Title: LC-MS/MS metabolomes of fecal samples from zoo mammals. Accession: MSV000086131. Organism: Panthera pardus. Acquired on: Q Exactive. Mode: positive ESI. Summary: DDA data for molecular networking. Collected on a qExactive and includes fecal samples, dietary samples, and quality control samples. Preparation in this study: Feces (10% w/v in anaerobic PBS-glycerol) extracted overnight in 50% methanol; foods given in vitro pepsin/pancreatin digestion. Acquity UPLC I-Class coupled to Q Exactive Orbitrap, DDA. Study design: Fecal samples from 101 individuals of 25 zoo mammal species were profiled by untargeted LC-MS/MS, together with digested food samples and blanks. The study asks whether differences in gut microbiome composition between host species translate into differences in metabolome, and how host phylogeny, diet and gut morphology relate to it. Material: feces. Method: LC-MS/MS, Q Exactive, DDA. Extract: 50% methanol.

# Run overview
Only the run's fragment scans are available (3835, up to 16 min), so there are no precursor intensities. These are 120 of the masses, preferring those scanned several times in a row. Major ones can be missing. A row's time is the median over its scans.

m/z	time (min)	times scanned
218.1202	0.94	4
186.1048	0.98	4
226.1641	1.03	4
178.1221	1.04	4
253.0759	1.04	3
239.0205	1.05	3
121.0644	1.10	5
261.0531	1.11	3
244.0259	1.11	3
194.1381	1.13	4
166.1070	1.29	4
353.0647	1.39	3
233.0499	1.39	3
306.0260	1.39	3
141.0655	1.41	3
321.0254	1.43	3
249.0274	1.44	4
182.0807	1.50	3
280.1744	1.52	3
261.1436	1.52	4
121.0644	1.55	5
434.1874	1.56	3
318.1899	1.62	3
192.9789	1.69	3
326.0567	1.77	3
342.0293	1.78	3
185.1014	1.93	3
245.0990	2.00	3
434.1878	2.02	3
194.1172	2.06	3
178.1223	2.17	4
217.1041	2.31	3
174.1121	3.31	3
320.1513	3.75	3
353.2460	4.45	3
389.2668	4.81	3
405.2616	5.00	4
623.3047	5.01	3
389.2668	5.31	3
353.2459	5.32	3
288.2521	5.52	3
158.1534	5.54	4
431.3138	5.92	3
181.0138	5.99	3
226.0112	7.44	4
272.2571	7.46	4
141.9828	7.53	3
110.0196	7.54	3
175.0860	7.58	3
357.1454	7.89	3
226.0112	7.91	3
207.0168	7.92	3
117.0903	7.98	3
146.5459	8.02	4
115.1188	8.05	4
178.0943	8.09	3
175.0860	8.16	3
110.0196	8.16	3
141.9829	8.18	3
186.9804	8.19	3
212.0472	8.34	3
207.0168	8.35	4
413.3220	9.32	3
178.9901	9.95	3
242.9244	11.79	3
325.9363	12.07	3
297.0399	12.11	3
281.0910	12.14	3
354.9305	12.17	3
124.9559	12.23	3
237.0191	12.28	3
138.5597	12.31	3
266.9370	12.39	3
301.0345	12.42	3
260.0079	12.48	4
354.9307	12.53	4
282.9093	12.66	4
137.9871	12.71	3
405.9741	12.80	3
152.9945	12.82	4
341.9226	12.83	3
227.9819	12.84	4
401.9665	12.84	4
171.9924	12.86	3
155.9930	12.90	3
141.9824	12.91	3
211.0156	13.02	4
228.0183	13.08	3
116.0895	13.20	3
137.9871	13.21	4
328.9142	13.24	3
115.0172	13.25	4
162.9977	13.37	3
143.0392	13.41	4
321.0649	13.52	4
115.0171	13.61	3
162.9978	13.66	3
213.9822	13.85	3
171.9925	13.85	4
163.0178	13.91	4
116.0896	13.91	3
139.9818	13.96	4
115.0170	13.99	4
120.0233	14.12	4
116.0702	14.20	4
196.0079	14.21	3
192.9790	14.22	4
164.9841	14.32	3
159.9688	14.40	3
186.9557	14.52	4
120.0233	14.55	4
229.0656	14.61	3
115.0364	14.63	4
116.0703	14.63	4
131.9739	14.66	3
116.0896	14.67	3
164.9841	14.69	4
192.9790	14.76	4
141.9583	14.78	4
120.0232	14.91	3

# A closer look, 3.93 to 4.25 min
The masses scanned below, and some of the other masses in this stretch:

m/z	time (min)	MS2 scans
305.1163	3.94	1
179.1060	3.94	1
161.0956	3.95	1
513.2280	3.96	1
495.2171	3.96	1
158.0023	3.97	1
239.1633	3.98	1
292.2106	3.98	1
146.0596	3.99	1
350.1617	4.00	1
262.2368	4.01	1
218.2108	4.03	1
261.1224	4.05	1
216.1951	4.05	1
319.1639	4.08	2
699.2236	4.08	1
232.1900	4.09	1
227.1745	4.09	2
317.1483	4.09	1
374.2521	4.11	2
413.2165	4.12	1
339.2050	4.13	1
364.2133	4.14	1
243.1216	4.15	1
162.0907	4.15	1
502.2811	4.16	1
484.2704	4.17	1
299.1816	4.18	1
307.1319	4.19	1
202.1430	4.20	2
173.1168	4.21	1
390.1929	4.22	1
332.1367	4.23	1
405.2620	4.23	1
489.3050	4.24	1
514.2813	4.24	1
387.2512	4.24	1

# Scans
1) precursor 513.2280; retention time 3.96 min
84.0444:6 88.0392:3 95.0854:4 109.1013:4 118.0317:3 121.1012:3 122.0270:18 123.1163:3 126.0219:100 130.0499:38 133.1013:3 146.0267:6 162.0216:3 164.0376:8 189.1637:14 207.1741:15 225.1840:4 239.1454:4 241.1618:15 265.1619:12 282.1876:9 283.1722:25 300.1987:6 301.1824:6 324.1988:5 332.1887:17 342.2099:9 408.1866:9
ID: Low-mass fragments fit 130.0499 C5H8NO3+, 84.0444 C4H6NO+.

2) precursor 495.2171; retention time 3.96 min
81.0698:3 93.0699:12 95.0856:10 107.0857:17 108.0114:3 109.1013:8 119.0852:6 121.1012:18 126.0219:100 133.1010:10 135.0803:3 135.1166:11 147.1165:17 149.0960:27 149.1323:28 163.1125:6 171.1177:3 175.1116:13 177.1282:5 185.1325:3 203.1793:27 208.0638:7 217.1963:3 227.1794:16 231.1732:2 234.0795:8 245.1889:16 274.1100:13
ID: Low-mass fragments fit 149.1323 C11H17+, 149.0960 C10H13O+, 147.1165 C11H15+, 135.1166 C10H15+, 133.1010 C10H13+, 121.1012 C9H13+, 119.0852 C9H11+, 109.1013 C8H13+, 107.0857 C8H11+, 95.0856 C7H11+, 93.0699 C7H9+.

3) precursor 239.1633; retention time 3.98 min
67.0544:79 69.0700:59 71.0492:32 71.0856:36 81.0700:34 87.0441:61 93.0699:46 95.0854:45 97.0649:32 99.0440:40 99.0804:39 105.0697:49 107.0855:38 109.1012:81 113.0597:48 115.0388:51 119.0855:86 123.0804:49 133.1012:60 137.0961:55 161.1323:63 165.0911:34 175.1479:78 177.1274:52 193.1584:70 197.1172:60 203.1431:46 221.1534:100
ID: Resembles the [M+H-H2O]+ spectrum of 5-hydroxyculmorin (CC1(C)C(O)CCC2(C)C3C(O)CC2(C)C(O)C31, m/z 237.1849); the precursor differs by +O -CH2. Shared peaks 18, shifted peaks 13. Ion formula C14H23O3+. The formula is firmer than the structure.
Peaks:
- 67.0544 = C5H7+
- 69.0700 = C5H9+
- 71.0492 = C4H7O+
- 81.0700 = C6H9+
- 87.0441 = C4H7O2+
- 93.0699 = C7H9+
- 95.0854 = C7H11+
- 97.0649 = C6H9O+
- 99.0440 = C5H7O2+
- 99.0804 = C6H11O+
- 105.0697 = C8H9+
- 107.0855 = C8H11+
- 109.1012 = C8H13+
- 113.0597 = C6H9O2+
- 119.0855 = C9H11+
- 123.0804 = C8H11O+
- 133.1012 = C10H13+
- 137.0961 = C9H13O+
- 161.1323 = C12H17+
- 165.0911 = C10H13O2+
- 175.1479 = C13H19+
- 177.1274 = C12H17O+
- 193.1584 = C13H21O+
- 203.1431 = C14H19O+
- 221.1534 = C14H21O2+

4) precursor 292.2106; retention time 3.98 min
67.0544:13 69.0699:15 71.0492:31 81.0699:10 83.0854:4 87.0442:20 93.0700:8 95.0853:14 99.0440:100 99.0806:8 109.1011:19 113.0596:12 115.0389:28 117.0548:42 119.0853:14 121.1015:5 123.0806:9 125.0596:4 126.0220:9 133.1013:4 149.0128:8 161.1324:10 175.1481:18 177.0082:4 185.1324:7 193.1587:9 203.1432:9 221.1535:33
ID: A weak lead: FA 14:1;O3, C14H26O5, [M+NH4]+.
Peaks:
- 67.0544 = C5H7+
- 69.0699 = C5H9+
- 71.0492 = C4H7O+
- 81.0699 = C6H9+
- 83.0854 = C6H11+
- 87.0442 = C4H7O2+
- 93.0700 = C7H9+
- 95.0853 = C7H11+
- 99.0440 = C5H7O2+
- 99.0806 = C6H11O+
- 109.1011 = C8H13+
- 113.0596 = C6H9O2+
- 115.0389 = C5H7O3+
- 117.0548 = C5H9O3+
- 119.0853 = C9H11+
- 121.1015 = C9H13+
- 123.0806 = C8H11O+
- 125.0596 = C7H9O2+
- 133.1013 = C10H13+
- 161.1324 = C12H17+
- 175.1481 = C13H19+
- 193.1587 = C13H21O+
- 203.1432 = C14H19O+
- 221.1535 = C14H21O2+

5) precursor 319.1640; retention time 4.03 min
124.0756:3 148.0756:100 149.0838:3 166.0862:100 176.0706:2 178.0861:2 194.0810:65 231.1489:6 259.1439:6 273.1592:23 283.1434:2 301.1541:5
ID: Ion C17H23N2O4+, likely [M+H]+ of C17H22N2O4; structure open.
Peaks:
- 148.0756 = C9H10NO+
- 166.0862 = C9H12NO2+
- 194.0810 = C10H12NO3+
- 231.1489 = C14H19N2O+
- 259.1439 = C15H19N2O2+
- 273.1592 = C16H21N2O2+
- 301.1541 = C17H21N2O3+

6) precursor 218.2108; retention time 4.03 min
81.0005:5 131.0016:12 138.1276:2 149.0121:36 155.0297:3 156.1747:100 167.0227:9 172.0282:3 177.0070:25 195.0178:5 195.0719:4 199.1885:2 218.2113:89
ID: Ion C12H28NO2+, likely [M+H]+ of C12H27NO2; structure open.
Chance of each structure for C12H27NO2 [M+H]+:
- 0.29 2-[2-(octylamino)ethoxy]ethanol, CCCCCCCCNCCOCCO
- 0.71 something else
Peaks:
- 156.1747 = C10H22N+
- 218.2113 = C12H28NO2+ precursor

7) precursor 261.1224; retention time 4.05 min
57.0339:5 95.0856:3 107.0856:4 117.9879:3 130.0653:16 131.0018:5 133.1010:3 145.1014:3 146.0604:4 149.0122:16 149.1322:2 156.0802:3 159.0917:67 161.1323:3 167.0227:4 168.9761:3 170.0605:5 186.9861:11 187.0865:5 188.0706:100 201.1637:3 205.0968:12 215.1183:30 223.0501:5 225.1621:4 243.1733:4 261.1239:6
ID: Ion C14H17N2O3+, likely [M+H]+ of C14H16N2O3; structure open.
Chance of each structure for C14H16N2O3 [M+H]+:
- 0.12 3-(1H-indol-3-yl)-2-(propanoylamino)propanoic acid, CCC(=O)NC(Cc1c[nH]c2ccccc12)C(=O)O (in silico)
- 0.88 something else
Peaks:
- 57.0339 = C3H5O+
- 130.0653 = C9H8N+
- 159.0917 = C10H11N2+
- 170.0605 = C11H8NO+
- 187.0865 = C11H11N2O+
- 188.0706 = C11H10NO2+
- 205.0968 = C11H13N2O2+
- 215.1183 = C13H15N2O+
- 261.1239 = C14H17N2O3+ precursor

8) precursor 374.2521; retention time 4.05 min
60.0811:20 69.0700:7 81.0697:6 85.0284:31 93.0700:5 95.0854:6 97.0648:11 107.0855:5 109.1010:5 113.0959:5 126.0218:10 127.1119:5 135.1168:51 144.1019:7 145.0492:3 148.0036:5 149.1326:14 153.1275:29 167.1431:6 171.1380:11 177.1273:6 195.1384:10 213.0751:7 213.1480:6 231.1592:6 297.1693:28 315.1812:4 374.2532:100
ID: Fragments are those of a acylcarnitine. Mass fits CAR 12:1;O2, C19H35NO6, as [M+H]+.
Peaks:
- 60.0811 = C3H10N+
- 69.0700 = C5H9+
- 81.0697 = C6H9+
- 85.0284 = C4H5O2+
- 93.0700 = C7H9+
- 95.0854 = C7H11+
- 97.0648 = C6H9O+
- 107.0855 = C8H11+
- 109.1010 = C8H13+
- 113.0959 = C7H13O+
- 127.1119 = C8H15O+
- 135.1168 = C10H15+
- 144.1019 = C7H14NO2+
- 145.0492 = C6H9O4+
- 149.1326 = C11H17+
- 153.1275 = C10H17O+
- 167.1431 = C11H19O+
- 171.1380 = C10H19O2+
- 177.1273 = C12H17O+
- 195.1384 = C12H19O2+
- 213.1480 = C12H21O3+
- 231.1592 = C12H23O4+
- 297.1693 = C16H25O5+
- 315.1812 = C16H27O6+
- 374.2532 = C19H36NO6+ precursor

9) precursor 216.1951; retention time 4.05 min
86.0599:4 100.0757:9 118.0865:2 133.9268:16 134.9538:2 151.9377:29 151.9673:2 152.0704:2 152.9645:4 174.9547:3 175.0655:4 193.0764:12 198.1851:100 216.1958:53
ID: Ion C12H26NO2+, likely [M+H]+ of C12H25NO2; structure open.
Peaks:
- 86.0599 = C4H8NO+
- 100.0757 = C5H10NO+
- 198.1851 = C12H24NO+
- 216.1958 = C12H26NO2+ precursor

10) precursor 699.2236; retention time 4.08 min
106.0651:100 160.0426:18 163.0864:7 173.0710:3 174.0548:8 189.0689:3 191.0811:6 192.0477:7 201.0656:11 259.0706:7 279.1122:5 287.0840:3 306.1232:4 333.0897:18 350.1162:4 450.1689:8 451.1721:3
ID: Ion C32H39N6O8S2+, likely [M+H]+ of C32H38N6O8S2; structure open.
Chance of each structure:
- 0.47 CC1(C)SC(C(NC(=O)C(N)c2ccccc2)C(=O)NC(C(=O)NC2C(=O)N3C2SC(C)(C)C3C(=O)O)c2ccccc2)NC1C(=O)O as [M+H]+
- 0.20 Ampicillin, CC1(C)SC2C(NC(=O)C(N)c3ccccc3)C(=O)N2C1C(=O)O as [2M+H]+
- 0.33 something else
Peaks:
- 106.0651 = C7H8N+
- 160.0426 = C6H10NO2S+
- 163.0864 = C9H11N2O+
- 174.0548 = C10H8NO2+
- 191.0811 = C10H11N2O2+
- 192.0477 = C10H10NOS+

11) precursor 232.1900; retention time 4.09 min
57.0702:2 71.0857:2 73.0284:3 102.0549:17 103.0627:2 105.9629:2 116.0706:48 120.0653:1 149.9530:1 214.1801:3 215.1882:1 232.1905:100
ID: Ion C12H26NO3+, likely [M+H]+ of C12H25NO3; structure open.
Peaks:
- 57.0702 = C4H9+
- 73.0284 = C3H5O2+
- 102.0549 = C4H8NO2+
- 116.0706 = C5H10NO2+
- 214.1801 = C12H24NO2+
- 232.1905 = C12H26NO3+ precursor

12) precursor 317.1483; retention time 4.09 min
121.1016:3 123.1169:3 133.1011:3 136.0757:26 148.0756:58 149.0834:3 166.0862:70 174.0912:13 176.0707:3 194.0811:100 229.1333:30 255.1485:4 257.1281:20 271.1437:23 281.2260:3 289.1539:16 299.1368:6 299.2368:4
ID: Ion formula C17H21N2O4+; adduct and structure open.
Peaks:
- 136.0757 = C8H10NO+
- 148.0756 = C9H10NO+
- 166.0862 = C9H12NO2+
- 174.0912 = C11H12NO+
- 194.0811 = C10H12NO3+
- 229.1333 = C14H17N2O+
- 257.1281 = C15H17N2O2+
- 271.1437 = C16H19N2O2+
- 289.1539 = C16H21N2O3+

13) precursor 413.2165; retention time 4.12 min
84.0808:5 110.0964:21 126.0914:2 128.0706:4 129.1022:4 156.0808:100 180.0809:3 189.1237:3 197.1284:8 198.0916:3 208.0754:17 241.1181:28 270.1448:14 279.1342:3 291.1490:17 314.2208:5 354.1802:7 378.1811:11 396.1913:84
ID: Ion formula C22H29N4O4+; adduct and structure open.
Peaks:
- 84.0808 = C5H10N+
- 110.0964 = C7H12N+
- 128.0706 = C6H10NO2+
- 156.0808 = C11H10N+
- 197.1284 = C10H17N2O2+
- 208.0754 = C14H10NO+
- 241.1181 = C11H17N2O4+
- 270.1448 = C12H20N3O4+
- 291.1490 = C19H19N2O+
- 354.1802 = C20H24N3O3+
- 378.1811 = C22H24N3O3+
- 396.1913 = C22H26N3O4+

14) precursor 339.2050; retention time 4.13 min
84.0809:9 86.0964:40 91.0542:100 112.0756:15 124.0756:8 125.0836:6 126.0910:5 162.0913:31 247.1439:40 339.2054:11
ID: Level 3: related to the [M]+ ion of Denatonium, CC[N+](CC)(CC(=O)Nc1c(C)cccc1C)Cc1ccccc1, with +O -H2 (+13.9793 Da). (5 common, 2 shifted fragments) Ion formula C21H27N2O2+. Suggests CH2 oxidized to a carbonyl. Treat the relationship as a lead only.
Peaks:
- 84.0809 = C5H10N+
- 86.0964 = C5H12N+
- 91.0542 = C7H7+
- 112.0756 = C6H10NO+
- 162.0913 = C10H12NO+
- 247.1439 = C14H19N2O2+
- 339.2054 = C21H27N2O2+ precursor

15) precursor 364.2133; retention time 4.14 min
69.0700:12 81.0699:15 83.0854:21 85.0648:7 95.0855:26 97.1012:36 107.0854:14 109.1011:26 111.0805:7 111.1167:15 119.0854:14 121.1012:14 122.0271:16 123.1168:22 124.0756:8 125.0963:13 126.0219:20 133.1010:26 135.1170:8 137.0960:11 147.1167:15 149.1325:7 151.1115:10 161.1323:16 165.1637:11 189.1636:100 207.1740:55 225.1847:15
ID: Ion C17H34NO5S+, likely [M+H]+ of C17H33NO5S; structure open.
Peaks:
- 69.0700 = C5H9+
- 81.0699 = C6H9+
- 83.0854 = C6H11+
- 85.0648 = C5H9O+
- 95.0855 = C7H11+
- 97.1012 = C7H13+
- 107.0854 = C8H11+
- 109.1011 = C8H13+
- 111.0805 = C7H11O+
- 111.1167 = C8H15+
- 119.0854 = C9H11+
- 121.1012 = C9H13+
- 122.0271 = C3H8NO2S+
- 123.1168 = C9H15+
- 124.0756 = C7H10NO+
- 125.0963 = C8H13O+
- 126.0219 = C2H8NO3S+
- 133.1010 = C10H13+
- 135.1170 = C10H15+
- 137.0960 = C9H13O+
- 147.1167 = C11H15+
- 149.1325 = C11H17+
- 151.1115 = C10H15O+
- 161.1323 = C12H17+
- 165.1637 = C12H21+
- 189.1636 = C14H21+
- 207.1740 = C14H23O+
- 225.1847 = C14H25O2+

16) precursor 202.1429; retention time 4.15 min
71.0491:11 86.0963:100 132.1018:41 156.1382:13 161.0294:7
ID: Ion C10H20NO3+, likely [M+H]+ of C10H19NO3; structure open. Class: Carboxylic acids and derivatives.
Peaks:
- 71.0491 = C4H7O+
- 86.0963 = C5H12N+
- 132.1018 = C6H14NO2+
- 156.1382 = C9H18NO+

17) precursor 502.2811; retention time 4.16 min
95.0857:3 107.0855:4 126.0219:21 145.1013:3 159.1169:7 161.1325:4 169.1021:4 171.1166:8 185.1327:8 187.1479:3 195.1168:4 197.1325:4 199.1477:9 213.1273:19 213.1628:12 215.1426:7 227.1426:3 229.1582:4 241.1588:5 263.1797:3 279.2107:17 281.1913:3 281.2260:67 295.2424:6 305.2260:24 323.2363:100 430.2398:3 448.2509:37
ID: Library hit: CC(CC(=O)NCCS(=O)(=O)O)C1CCC2C3C(O)CC4CC(O)CCC4(C)C3CC(O)C12C; C25H43NO7S; [M+H]+.
Peaks:
- 126.0219 = C2H8NO3S+
- 145.1013 = C11H13+
- 159.1169 = C12H15+
- 161.1325 = C12H17+
- 171.1166 = C13H15+
- 185.1327 = C14H17+
- 187.1479 = C14H19+
- 195.1168 = C15H15+
- 197.1325 = C15H17+
- 199.1477 = C15H19+
- 213.1273 = C15H17O+
- 213.1628 = C16H21+
- 215.1426 = C15H19O+
- 227.1426 = C16H19O+
- 229.1582 = C16H21O+
- 241.1588 = C17H21O+
- 295.2424 = C22H31+
- 305.2260 = C23H29+
- 323.2363 = C23H31O+
- 430.2398 = C25H36NO3S+
- 448.2509 = C25H38NO4S+

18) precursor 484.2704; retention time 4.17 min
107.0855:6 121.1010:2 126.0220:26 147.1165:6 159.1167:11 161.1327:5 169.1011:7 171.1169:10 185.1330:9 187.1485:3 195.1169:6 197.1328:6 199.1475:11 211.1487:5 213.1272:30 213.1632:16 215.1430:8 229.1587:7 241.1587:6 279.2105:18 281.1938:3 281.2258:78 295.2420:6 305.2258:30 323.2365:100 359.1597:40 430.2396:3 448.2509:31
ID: Elutes with scan 17, and the two masses fit one molecule, C25H43NO7S, as [M+H]+ there and [M+H-H2O]+ here. [M+H-H2O]+ of C25H43NO7S; probably CC(CC(=O)NCCS(=O)(=O)O)C1CCC2C3C(O)CC4CC(O)CCC4(C)C3CC(O)C12C or a near isomer.
Peaks:
- 107.0855 = C8H11+
- 126.0220 = C2H8NO3S+
- 147.1165 = C11H15+
- 159.1167 = C12H15+
- 161.1327 = C12H17+
- 169.1011 = C13H13+
- 171.1169 = C13H15+
- 185.1330 = C14H17+
- 195.1169 = C15H15+
- 197.1328 = C15H17+
- 199.1475 = C15H19+
- 211.1487 = C16H19+
- 213.1272 = C15H17O+
- 213.1632 = C16H21+
- 215.1430 = C15H19O+
- 229.1587 = C16H21O+
- 241.1587 = C17H21O+
- 281.2258 = C21H29+
- 295.2420 = C22H31+
- 305.2258 = C23H29+
- 323.2365 = C23H31O+
- 448.2509 = C25H38NO4S+

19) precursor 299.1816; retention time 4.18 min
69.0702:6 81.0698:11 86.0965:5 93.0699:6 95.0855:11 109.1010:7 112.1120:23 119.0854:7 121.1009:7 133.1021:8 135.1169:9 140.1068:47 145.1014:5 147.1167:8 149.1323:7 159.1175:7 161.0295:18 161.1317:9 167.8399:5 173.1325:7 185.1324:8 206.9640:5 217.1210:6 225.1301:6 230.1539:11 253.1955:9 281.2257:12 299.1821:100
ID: Low-mass fragments fit 173.1325 C13H17+, 161.1317 C12H17+, 149.1323 C11H17+, 147.1167 C11H15+, 145.1014 C11H13+, 135.1169 C10H15+, 121.1009 C9H13+, 119.0854 C9H11+, 109.1010 C8H13+, 95.0855 C7H11+, 93.0699 C7H9+, 86.0965 C5H12N+, 81.0698 C6H9+, 69.0702 C5H9+.

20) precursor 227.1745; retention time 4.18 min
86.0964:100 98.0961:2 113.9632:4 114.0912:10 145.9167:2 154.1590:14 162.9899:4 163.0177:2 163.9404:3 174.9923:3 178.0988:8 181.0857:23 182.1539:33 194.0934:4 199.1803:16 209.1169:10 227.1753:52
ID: Ion C12H23N2O2+, likely [M+H]+ of C12H22N2O2; structure open.
Chance of each structure for C12H22N2O2 [M+H]+:
- 0.51 Cyclo(L-leucyl-leucyl), CC(C)CC1NC(=O)C(CC(C)C)NC1=O
- 0.04 Cyclo-(Leu-Ile), CCC(C)C1N=C(O)C(CC(C)C)N=C1O
- 0.45 something else
Peaks:
- 86.0964 = C5H12N+
- 114.0912 = C6H12NO+
- 154.1590 = C10H20N+
- 182.1539 = C11H20NO+
- 199.1803 = C11H23N2O+
- 227.1753 = C12H23N2O2+ precursor

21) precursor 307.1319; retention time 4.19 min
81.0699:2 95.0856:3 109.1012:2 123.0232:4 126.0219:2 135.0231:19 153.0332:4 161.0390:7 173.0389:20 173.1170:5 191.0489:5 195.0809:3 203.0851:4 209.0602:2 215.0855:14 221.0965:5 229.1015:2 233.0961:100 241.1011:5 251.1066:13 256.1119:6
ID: Formula only (level 4): ion C20H19O3+; adduct uncertain.
Peaks:
- 215.0855 = C17H11+
- 221.0965 = C16H13O+
- 233.0961 = C17H13O+
- 241.1011 = C19H13+
- 251.1066 = C17H15O2+

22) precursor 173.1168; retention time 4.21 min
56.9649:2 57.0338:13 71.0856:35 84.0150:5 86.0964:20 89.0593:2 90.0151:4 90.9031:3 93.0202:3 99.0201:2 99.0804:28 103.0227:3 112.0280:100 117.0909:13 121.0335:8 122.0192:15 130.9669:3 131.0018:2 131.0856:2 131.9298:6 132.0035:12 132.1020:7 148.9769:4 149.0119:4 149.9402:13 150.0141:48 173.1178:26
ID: Low-mass fragments fit 132.1020 C6H14NO2+, 117.0909 C6H13O2+, 99.0804 C6H11O+, 71.0856 C5H11+, 57.0338 C3H5O+.

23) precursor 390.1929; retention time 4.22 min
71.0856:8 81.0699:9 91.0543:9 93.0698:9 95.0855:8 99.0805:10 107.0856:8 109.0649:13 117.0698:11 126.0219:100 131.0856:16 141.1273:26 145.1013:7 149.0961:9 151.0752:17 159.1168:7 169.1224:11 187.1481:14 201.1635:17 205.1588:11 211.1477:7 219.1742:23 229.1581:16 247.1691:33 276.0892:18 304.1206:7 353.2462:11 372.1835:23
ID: Ion formula probably C18H32NO6S+.
Peaks:
- 71.0856 = C5H11+
- 81.0699 = C6H9+
- 91.0543 = C7H7+
- 93.0698 = C7H9+
- 95.0855 = C7H11+
- 99.0805 = C6H11O+
- 107.0856 = C8H11+
- 109.0649 = C7H9O+
- 117.0698 = C9H9+
- 126.0219 = C2H8NO3S+
- 131.0856 = C10H11+
- 141.1273 = C9H17O+
- 145.1013 = C11H13+
- 149.0961 = C10H13O+
- 151.0752 = C9H11O2+
- 159.1168 = C12H15+
- 169.1224 = C10H17O2+
- 187.1481 = C14H19+
- 201.1635 = C15H21+
- 205.1588 = C14H21O+
- 211.1477 = C16H19+
- 219.1742 = C15H23O+
- 229.1581 = C16H21O+
- 247.1691 = C16H23O2+
- 276.0892 = C11H18NO5S+
- 304.1206 = C13H22NO5S+
- 372.1835 = C18H30NO5S+

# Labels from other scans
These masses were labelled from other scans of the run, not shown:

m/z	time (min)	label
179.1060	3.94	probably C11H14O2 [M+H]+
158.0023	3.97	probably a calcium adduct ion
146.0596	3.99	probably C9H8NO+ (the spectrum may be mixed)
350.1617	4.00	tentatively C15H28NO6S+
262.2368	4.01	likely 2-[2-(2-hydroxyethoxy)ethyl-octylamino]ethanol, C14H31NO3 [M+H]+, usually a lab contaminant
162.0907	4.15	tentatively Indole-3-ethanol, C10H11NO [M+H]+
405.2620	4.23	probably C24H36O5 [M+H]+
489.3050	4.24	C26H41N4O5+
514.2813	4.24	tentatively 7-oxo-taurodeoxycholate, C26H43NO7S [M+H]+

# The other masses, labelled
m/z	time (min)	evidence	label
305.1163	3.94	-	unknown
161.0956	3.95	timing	probably [M+H-H2O]+ of the molecule that gives 179.1060 (C11H14O2)
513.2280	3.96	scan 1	unknown
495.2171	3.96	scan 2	unknown
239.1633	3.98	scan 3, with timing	probably [M+H-2H2O]+ of the molecule that gives 292.2106 (tentatively FA 14:1;O3)
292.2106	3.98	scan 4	tentatively FA 14:1;O3, C14H26O5 [M+NH4]+
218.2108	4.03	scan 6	probably C12H27NO2 [M+H]+
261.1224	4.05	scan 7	probably C14H16N2O3 [M+H]+
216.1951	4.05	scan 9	probably C12H25NO2 [M+H]+
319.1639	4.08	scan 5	probably C17H22N2O4 [M+H]+
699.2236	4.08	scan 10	probably C32H38N6O8S2 [M+H]+
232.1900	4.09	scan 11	probably C12H25NO3 [M+H]+
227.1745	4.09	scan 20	probably C12H22N2O2 [M+H]+
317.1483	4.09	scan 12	C17H21N2O4+
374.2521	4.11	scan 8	CAR 12:1;O2, C19H35NO6 [M+H]+
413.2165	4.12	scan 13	C22H29N4O4+
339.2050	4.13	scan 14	C21H27N2O2+
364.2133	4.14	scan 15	probably C17H33NO5S [M+H]+
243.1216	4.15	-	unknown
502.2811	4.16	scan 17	putatively CC(CC(=O)NCCS(=O)(=O)O)C1CCC2C3C(O)CC4CC(O)CCC4(C)C3CC(O)C12C, C25H43NO7S [M+H]+
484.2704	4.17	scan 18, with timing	probably [M+H-H2O]+ of the molecule that gives 502.2811 (C25H43NO7S)
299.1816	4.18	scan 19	unknown
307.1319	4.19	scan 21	C20H19O3+
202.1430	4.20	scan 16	probably C10H19NO3 [M+H]+
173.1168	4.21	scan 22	unknown
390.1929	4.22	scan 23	tentatively C18H32NO6S+
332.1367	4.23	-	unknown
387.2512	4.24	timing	probably [M+H-H2O]+ of the molecule that gives 405.2620 (C24H36O5)

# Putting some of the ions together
- At 3.94 min, 2 masses probably come from one molecule, C11H14O2: 179.1060 [M+H]+ and 161.0956 [M+H-H2O]+.
- At 3.98 min, 2 masses probably come from one molecule, tentatively FA 14:1;O3 (C14H26O5): 292.2106 [M+NH4]+ and 239.1633 [M+H-2H2O]+.
- At 4.16 min, 2 masses probably come from one molecule, putatively CC(CC(=O)NCCS(=O)(=O)O)C1CCC2C3C(O)CC4CC(O)CCC4(C)C3CC(O)C12C (C25H43NO7S): 502.2811 [M+H]+ and 484.2704 [M+H-H2O]+.
- At 4.23 min, 2 masses probably come from one molecule, C24H36O5: 405.2620 [M+H]+ and 387.2512 [M+H-H2O]+.